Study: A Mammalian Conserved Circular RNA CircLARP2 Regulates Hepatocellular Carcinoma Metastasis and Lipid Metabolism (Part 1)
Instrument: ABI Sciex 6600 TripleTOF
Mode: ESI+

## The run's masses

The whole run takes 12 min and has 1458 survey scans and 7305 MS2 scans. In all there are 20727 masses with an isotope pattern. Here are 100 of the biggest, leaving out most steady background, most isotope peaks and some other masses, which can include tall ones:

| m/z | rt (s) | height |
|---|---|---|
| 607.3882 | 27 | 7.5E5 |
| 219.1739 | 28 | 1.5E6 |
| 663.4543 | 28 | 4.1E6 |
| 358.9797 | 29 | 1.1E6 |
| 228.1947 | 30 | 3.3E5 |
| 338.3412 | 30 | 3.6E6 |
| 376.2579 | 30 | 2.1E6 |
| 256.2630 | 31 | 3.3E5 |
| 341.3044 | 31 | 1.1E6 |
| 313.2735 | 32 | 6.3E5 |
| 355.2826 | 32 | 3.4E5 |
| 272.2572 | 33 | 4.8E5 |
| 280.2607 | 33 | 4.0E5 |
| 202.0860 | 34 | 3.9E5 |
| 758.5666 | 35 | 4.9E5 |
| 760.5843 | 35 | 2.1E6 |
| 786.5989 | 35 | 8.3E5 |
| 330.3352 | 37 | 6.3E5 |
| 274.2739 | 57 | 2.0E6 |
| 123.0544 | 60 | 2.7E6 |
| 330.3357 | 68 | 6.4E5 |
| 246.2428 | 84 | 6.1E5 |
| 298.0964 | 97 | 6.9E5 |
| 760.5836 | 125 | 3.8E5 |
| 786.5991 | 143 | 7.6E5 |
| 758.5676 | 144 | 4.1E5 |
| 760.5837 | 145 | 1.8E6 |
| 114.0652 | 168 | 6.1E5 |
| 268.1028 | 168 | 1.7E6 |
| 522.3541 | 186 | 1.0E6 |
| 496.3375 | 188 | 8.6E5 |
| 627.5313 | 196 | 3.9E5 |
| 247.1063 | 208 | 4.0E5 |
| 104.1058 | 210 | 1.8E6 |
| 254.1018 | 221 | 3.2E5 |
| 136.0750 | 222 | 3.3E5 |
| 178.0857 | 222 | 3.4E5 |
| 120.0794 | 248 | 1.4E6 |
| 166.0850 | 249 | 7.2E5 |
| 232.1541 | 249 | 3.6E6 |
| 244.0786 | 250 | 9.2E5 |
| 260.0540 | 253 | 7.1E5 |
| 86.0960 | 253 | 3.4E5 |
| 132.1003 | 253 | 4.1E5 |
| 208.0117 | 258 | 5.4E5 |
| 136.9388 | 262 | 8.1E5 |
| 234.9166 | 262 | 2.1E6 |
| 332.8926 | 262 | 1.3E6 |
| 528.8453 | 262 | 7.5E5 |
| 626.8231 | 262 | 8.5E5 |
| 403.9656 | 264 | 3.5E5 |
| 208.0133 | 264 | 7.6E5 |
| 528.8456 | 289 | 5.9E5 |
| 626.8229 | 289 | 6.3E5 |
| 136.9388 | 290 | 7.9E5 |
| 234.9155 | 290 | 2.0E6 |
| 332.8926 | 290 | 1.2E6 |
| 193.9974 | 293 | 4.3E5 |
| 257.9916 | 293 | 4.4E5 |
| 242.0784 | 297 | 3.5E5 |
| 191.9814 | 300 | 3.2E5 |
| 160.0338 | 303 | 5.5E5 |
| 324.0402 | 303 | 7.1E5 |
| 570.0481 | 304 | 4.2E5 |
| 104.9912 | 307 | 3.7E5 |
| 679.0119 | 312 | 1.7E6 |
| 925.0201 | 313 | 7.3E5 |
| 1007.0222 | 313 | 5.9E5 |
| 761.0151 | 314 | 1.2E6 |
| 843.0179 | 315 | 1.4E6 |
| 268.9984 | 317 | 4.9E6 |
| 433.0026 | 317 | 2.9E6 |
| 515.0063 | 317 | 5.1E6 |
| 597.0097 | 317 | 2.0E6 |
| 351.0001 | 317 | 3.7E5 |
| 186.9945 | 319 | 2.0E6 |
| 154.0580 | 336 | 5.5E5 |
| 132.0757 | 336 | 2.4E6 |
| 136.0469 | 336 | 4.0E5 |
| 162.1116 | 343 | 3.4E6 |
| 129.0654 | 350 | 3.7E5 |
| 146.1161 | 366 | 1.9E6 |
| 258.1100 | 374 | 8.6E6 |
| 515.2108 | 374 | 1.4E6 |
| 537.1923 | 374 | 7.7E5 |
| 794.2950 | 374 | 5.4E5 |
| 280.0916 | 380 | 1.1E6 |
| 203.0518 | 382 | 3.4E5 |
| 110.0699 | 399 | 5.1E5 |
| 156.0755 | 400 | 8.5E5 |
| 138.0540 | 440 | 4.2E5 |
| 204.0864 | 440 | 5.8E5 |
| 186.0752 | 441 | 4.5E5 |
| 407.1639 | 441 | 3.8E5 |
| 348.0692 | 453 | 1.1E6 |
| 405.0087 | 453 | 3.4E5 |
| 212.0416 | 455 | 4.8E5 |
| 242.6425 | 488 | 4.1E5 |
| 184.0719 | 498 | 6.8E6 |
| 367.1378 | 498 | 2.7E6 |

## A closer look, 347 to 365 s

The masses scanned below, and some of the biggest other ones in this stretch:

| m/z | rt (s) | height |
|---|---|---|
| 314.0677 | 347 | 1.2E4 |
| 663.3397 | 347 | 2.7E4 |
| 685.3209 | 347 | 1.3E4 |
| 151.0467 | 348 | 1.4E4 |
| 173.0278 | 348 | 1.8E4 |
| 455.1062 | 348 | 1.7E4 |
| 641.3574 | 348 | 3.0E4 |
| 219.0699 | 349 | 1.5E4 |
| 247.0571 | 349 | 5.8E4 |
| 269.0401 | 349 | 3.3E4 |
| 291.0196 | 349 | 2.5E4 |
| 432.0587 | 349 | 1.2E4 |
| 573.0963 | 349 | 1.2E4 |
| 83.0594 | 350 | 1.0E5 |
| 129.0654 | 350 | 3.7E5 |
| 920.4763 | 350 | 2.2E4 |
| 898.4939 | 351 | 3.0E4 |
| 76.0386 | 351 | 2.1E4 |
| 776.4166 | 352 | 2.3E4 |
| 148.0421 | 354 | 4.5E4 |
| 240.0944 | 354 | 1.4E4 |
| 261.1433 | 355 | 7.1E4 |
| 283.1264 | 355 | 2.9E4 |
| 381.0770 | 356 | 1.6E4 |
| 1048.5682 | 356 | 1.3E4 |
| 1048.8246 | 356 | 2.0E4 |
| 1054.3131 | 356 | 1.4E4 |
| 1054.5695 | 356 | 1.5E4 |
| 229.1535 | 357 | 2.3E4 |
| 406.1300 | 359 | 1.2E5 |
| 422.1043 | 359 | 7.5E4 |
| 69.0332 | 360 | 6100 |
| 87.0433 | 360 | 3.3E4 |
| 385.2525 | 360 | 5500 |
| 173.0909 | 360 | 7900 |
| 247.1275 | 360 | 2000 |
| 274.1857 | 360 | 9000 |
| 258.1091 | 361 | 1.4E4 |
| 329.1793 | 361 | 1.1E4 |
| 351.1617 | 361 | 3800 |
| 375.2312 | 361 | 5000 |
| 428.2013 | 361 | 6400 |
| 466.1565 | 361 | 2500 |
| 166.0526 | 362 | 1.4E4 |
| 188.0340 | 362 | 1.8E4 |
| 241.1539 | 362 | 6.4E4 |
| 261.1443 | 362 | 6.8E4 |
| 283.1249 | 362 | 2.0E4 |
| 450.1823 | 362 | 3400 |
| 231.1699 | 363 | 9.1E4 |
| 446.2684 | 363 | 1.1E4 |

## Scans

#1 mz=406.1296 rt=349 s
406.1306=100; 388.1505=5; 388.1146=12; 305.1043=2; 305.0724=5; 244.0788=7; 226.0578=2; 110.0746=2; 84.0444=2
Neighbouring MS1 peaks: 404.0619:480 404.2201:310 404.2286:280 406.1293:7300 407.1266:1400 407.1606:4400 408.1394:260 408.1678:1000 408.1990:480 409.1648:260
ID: Best ion formula, uncertain: C14H25NNaO11+.

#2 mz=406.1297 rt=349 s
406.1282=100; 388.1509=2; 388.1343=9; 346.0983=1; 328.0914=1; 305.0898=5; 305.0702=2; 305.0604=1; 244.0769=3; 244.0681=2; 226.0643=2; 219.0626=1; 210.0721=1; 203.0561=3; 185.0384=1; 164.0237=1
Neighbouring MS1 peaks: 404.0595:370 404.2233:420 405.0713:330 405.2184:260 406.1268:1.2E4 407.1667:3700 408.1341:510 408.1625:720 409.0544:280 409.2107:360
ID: Best ion formula, uncertain: C14H25NNaO11+. This scan alone may not settle the call.

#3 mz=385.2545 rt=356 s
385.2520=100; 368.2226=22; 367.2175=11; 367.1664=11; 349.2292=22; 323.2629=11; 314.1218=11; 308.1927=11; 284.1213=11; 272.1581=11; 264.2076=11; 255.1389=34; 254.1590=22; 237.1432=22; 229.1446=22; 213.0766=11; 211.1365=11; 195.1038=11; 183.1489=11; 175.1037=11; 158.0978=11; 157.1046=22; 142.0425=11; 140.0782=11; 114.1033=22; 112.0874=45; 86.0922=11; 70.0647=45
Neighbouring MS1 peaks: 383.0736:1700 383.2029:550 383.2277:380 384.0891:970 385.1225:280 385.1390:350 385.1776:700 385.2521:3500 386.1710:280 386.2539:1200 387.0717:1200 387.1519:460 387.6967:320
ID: [M+H]+ of C17H32N6O4; a weak lead is Ile-Pro-Arg, CCC(C)C(N)C(=O)N1CCCC1C(=O)NC(CCCN=C(N)N)C(=O)O or something close to it. This scan alone may not settle the call. Estimated probability 0.65.
Peak formulas, by exact mass: 385.2520 precursor | 264.2076 C15H26N3O+ | 254.1590 C11H20N5O2+ | 229.1446 C12H21O4+ | 183.1489 C10H19N2O+ | 114.1033 C5H12N3+ | 112.0874 C5H10N3+ | 70.0647 C4H8N+

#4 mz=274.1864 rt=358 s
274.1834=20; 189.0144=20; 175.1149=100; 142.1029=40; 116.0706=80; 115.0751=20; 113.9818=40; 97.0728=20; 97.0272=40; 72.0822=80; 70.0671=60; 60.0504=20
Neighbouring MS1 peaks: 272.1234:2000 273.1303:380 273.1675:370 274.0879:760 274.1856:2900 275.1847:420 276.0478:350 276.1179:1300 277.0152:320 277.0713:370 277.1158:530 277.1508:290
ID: Best ion formula, uncertain: C11H24N5O3+. Some main peaks are unassigned, so the spectrum may be mixed.

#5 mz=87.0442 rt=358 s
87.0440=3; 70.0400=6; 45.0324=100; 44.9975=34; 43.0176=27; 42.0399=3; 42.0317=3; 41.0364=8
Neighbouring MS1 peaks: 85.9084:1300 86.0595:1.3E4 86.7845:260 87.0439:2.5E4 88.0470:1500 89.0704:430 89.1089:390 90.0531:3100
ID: C4H7O2+; most likely C4H6O2 as [M+H]+. No structure assigned. Estimated probability 0.99.
Candidates for C4H6O2 [M+H]+, with the chance of each: beta-Butyrolactone, CC1CC(=O)O1 0.22 | Crotonic acid, CC=CC(=O)O 0.07 | CC(=O)C(C)=O 0.03 | Vinyl acetate, C=COC(C)=O 0.03 | not listed 0.65
Peak formulas, by exact mass: 87.0440 precursor | 45.0324 C2H5O+ (loss of C2H2O) | 44.9975 CHO2+ (loss of C3H6) | 43.0176 C2H3O+ (loss of C2H4O)

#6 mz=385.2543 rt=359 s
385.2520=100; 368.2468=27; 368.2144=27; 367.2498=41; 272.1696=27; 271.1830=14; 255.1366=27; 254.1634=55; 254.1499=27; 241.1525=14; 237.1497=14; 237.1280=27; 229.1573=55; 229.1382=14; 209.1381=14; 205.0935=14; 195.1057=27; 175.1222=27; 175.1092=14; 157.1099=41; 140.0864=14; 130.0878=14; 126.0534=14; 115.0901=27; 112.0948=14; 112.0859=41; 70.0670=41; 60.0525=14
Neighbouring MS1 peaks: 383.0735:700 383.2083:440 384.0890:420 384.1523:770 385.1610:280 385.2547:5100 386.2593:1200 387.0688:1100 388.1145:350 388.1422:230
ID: [M+H]+ of C17H32N6O4; a weak lead is Ile-Pro-Arg, CCC(C)C(N)C(=O)N1CCCC1C(=O)NC(CCCN=C(N)N)C(=O)O or something close to it. This scan alone may not settle the call. Estimated probability 0.65.
Peak formulas, by exact mass: 385.2520 precursor | 272.1696 C11H22N5O3+ | 254.1634 C16H20N3+ | 254.1499 C12H20N3O3+ | 237.1280 C6H17N6O4+ | 209.1381 C10H17N4O+ | 205.0935 C6H13N4O4+ | 175.1222 C11H15N2+ | 112.0859 C5H10N3+

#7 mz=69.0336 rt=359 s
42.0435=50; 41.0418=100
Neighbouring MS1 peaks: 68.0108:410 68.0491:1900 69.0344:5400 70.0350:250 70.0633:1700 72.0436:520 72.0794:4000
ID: The ion is C4H5O+. Another ion of the same compound would help confirm this.

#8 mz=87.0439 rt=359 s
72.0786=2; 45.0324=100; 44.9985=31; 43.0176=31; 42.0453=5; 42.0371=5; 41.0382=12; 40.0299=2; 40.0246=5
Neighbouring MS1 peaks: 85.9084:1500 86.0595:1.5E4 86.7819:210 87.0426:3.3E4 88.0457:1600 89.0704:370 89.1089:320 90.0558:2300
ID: C4H7O2+; most likely C4H6O2 as [M+H]+. No structure assigned. Estimated probability 0.99.
Candidates for C4H6O2 [M+H]+, with the chance of each: beta-Butyrolactone, CC1CC(=O)O1 0.22 | Crotonic acid, CC=CC(=O)O 0.07 | CC(=O)C(C)=O 0.03 | Vinyl acetate, C=COC(C)=O 0.03 | not listed 0.65
Peak formulas, by exact mass: 45.0324 C2H5O+ (loss of C2H2O) | 44.9985 CHO2+ (loss of C3H6) | 43.0176 C2H3O+ (loss of C2H4O) | 41.0382 C3H5+ (loss of CH2O2)

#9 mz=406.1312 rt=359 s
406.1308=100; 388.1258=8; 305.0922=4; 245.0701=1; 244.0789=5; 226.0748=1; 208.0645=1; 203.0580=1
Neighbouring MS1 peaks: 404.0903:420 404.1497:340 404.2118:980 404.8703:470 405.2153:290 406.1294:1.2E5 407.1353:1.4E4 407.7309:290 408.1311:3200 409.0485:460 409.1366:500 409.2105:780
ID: The ion is C14H25NNaO11+. Estimated probability 0.94.
Peak formulas, by exact mass: 406.1308 precursor | 244.0789 C8H15NNaO6+

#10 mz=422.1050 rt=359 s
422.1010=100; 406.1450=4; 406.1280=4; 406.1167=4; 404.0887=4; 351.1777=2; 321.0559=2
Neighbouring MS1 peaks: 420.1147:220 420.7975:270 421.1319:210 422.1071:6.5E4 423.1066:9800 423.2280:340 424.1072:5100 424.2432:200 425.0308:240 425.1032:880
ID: Best ion formula, uncertain: C14H25KNO11+. Another ion of the same compound would help confirm this.

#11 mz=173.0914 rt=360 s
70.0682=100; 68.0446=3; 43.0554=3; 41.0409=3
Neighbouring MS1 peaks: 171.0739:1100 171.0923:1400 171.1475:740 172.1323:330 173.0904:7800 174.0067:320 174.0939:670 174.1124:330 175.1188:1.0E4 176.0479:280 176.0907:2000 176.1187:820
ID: C7H13N2O3+; most likely C7H12N2O3 as [M+H]+. No structure assigned. Some main peaks are unassigned, so the spectrum may be mixed.

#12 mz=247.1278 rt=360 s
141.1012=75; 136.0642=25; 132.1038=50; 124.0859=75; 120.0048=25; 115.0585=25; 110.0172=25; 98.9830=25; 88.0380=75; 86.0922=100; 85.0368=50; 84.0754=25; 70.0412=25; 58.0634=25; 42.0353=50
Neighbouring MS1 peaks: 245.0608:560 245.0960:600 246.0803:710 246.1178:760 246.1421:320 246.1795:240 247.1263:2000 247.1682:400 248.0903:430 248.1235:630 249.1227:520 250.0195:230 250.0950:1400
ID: Best ion formula, uncertain: C10H19N2O5+. This spectrum alone may not be enough to confirm it. Some main peaks are unassigned, so the spectrum may be mixed.

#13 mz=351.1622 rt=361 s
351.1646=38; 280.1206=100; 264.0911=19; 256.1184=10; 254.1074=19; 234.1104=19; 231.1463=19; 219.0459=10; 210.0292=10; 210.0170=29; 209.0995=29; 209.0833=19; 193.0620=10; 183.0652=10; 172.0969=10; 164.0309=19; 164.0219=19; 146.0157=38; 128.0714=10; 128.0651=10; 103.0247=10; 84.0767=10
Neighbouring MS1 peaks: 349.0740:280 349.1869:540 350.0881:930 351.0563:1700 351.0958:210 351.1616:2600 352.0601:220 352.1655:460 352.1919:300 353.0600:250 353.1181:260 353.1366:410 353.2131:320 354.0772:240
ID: The ion is C14H24N4NaO5+. Another ion of the same compound would help confirm this.

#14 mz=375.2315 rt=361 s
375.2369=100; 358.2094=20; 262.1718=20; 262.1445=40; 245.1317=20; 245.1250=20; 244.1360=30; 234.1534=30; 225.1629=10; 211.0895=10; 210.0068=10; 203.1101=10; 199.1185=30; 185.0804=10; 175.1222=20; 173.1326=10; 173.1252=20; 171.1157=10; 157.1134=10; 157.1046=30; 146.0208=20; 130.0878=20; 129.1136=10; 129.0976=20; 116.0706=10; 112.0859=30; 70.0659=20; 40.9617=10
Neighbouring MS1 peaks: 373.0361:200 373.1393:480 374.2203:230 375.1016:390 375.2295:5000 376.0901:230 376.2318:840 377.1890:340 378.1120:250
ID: Small ions: 173.1326 C13H17+, 116.0706 C5H10NO2+, 70.0659 C4H8N+. Often a marker: 70.0659 (proline immonium); isomers are possible.

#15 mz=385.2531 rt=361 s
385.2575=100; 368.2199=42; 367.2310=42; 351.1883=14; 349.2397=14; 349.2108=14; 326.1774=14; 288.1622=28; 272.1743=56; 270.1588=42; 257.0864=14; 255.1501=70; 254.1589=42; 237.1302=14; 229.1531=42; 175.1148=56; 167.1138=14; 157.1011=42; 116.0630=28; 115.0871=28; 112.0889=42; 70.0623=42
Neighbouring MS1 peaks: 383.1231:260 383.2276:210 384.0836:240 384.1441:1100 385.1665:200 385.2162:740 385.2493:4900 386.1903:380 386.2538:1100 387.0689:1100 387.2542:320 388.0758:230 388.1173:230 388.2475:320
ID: [M+H]+ of C17H32N6O4; a weak lead is Ile-Pro-Arg, CCC(C)C(N)C(=O)N1CCCC1C(=O)NC(CCCN=C(N)N)C(=O)O or something close to it. This scan alone may not settle the call. Estimated probability 0.60.
Peak formulas, by exact mass: 385.2575 precursor | 272.1743 C16H22N3O+ | 270.1588 C16H20N3O+ | 254.1589 C11H20N5O2+ | 237.1302 C6H17N6O4+ | 229.1531 C11H21N2O3+ | 167.1138 C4H15N4O3+ | 157.1011 C12H13+ | 115.0871 C5H11N2O+

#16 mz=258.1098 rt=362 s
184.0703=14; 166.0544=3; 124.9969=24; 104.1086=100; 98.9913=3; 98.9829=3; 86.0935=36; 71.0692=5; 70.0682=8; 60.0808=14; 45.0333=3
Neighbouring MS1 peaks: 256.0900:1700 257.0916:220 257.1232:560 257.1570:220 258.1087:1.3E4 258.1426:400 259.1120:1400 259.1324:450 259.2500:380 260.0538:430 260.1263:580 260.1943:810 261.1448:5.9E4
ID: The ion is C8H21NO6P+. Another ion of the same compound would help confirm this. Some main peaks are unassigned, so the spectrum may be mixed.

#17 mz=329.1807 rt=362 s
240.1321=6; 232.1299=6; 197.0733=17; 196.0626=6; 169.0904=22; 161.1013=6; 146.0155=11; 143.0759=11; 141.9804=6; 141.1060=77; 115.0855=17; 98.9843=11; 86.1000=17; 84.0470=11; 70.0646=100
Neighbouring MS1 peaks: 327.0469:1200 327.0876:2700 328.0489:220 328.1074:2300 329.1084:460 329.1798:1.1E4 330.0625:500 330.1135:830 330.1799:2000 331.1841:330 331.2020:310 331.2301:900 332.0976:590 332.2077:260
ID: Small ions: 115.0855 C5H11N2O+, 70.0646 C4H8N+. Often a marker: 70.0646 (proline immonium); isomers are possible.

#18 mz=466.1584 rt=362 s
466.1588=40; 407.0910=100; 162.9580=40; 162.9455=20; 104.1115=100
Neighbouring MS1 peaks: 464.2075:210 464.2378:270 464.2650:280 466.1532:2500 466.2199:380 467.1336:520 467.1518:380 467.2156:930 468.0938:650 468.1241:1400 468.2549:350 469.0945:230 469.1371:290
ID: Best ion formula, uncertain: C17H34KNO9P+. Another ion of the same compound would help confirm this. Some main peaks are unassigned, so the spectrum may be mixed.

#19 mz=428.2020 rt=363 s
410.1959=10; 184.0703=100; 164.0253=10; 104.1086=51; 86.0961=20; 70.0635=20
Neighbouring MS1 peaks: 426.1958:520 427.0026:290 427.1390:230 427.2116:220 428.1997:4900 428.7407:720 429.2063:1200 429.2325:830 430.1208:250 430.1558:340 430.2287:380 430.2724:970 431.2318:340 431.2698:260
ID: Comes out with scan 18, and together they fit one molecule, C17H34NO9P, as [M+K]+ there and [M+H]+ here. The ion is then C17H35NO9P+.

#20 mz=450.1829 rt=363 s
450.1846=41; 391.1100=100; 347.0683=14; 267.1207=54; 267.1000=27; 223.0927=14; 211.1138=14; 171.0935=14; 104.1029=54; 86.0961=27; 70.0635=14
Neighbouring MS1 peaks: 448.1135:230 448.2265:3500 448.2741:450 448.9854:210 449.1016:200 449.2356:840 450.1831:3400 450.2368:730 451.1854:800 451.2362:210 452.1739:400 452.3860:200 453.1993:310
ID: Elutes with scan 18, and the two masses fit one molecule, C17H34NO9P, as [M+K]+ there and [M+Na]+ here. Tentatively the lipid LPC 9:1;O2 (C17H34NO9P, [M+Na]+). Estimated probability 0.52.
Peak formulas, by exact mass: 450.1846 precursor | 391.1100 C14H25NaO9P+ (loss of C3H9N) | 223.0927 C10H16NaO4+ | 86.0961 C5H12N+

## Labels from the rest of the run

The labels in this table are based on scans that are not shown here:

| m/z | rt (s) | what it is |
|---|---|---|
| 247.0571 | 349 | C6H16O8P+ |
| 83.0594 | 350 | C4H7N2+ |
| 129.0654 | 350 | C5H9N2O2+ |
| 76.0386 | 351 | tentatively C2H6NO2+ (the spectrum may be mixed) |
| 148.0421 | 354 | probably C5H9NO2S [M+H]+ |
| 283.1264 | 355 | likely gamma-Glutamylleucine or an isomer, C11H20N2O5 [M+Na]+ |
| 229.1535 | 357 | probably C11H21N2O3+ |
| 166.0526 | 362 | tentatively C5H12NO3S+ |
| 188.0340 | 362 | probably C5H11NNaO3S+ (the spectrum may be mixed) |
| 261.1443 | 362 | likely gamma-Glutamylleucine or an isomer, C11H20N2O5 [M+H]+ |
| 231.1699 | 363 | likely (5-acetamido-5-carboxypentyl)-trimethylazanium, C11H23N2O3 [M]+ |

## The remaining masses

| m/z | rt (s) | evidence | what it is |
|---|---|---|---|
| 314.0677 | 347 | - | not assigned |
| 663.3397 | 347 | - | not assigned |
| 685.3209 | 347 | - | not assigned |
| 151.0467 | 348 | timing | probably [M+Na]+ of the molecule that gives 129.0654 (C5H8N2O2) |
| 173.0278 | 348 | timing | probably [M+2Na-H]+ of the molecule that gives 129.0654 (C5H8N2O2) |
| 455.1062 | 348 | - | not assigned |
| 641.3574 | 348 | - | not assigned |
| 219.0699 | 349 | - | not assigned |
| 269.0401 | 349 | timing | probably [M+Na]+ of the molecule that gives 247.0571 (C6H15O8P) |
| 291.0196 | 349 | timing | probably [M+2Na-H]+ of the molecule that gives 247.0571 (C6H15O8P) |
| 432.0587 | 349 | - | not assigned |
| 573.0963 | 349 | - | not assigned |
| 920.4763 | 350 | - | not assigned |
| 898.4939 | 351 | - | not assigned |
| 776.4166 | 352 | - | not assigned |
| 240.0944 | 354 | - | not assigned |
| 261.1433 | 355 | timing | probably [M+H]+ of the molecule that gives 283.1264 (likely gamma-Glutamylleucine or an isomer) |
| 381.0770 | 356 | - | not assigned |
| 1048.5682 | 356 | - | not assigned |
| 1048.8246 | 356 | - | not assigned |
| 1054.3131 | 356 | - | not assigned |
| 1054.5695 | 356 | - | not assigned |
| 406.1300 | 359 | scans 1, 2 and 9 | tentatively C14H25NNaO11+ |
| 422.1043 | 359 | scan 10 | tentatively C14H25KNO11+ |
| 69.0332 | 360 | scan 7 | probably C4H5O+ |
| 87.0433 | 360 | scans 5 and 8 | probably C4H6O2 [M+H]+ |
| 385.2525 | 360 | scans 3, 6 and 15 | tentatively Ile-Pro-Arg or an isomer, C17H32N6O4 [M+H]+ |
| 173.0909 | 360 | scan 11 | probably C7H12N2O3 [M+H]+ (the spectrum may be mixed) |
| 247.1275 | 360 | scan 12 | tentatively C10H19N2O5+ (the spectrum may be mixed) |
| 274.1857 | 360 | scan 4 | tentatively C11H24N5O3+ (the spectrum may be mixed) |
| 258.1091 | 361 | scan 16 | probably C8H21NO6P+ (the spectrum may be mixed) |
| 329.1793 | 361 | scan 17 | not assigned |
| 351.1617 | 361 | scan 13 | probably C14H24N4NaO5+ |
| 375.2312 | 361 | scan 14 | not assigned |
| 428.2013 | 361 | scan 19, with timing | probably [M+H]+ of the molecule that gives 450.1823 (tentatively LPC 9:1;O2) |
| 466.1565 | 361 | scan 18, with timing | probably [M+K]+ of the molecule that gives 450.1823 (tentatively LPC 9:1;O2) |
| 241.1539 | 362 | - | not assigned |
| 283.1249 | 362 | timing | probably [M+Na]+ of the molecule that gives 261.1443 (likely gamma-Glutamylleucine or an isomer) |
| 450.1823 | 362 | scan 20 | tentatively LPC 9:1;O2, C17H34NO9P [M+Na]+ |
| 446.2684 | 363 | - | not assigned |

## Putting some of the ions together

- At 349 s, 3 masses probably come from one molecule, C6H15O8P: 247.0571 [M+H]+, 269.0401 [M+Na]+ and 291.0196 [M+2Na-H]+.
- At 350 s, 3 masses probably come from one molecule, C5H8N2O2: 129.0654 [M+H]+, 151.0467 [M+Na]+ and 173.0278 [M+2Na-H]+.
- At 355 s, 2 masses probably come from one molecule, likely gamma-Glutamylleucine or an isomer (C11H20N2O5): 283.1264 [M+Na]+ and 261.1433 [M+H]+.
- At 362 s, 2 masses probably come from one molecule, likely gamma-Glutamylleucine or an isomer (C11H20N2O5): 261.1443 [M+H]+ and 283.1249 [M+Na]+.
- At 362 s, 3 masses probably come from one molecule, tentatively LPC 9:1;O2 (C17H34NO9P): 450.1823 [M+Na]+, 428.2013 [M+H]+ and 466.1565 [M+K]+.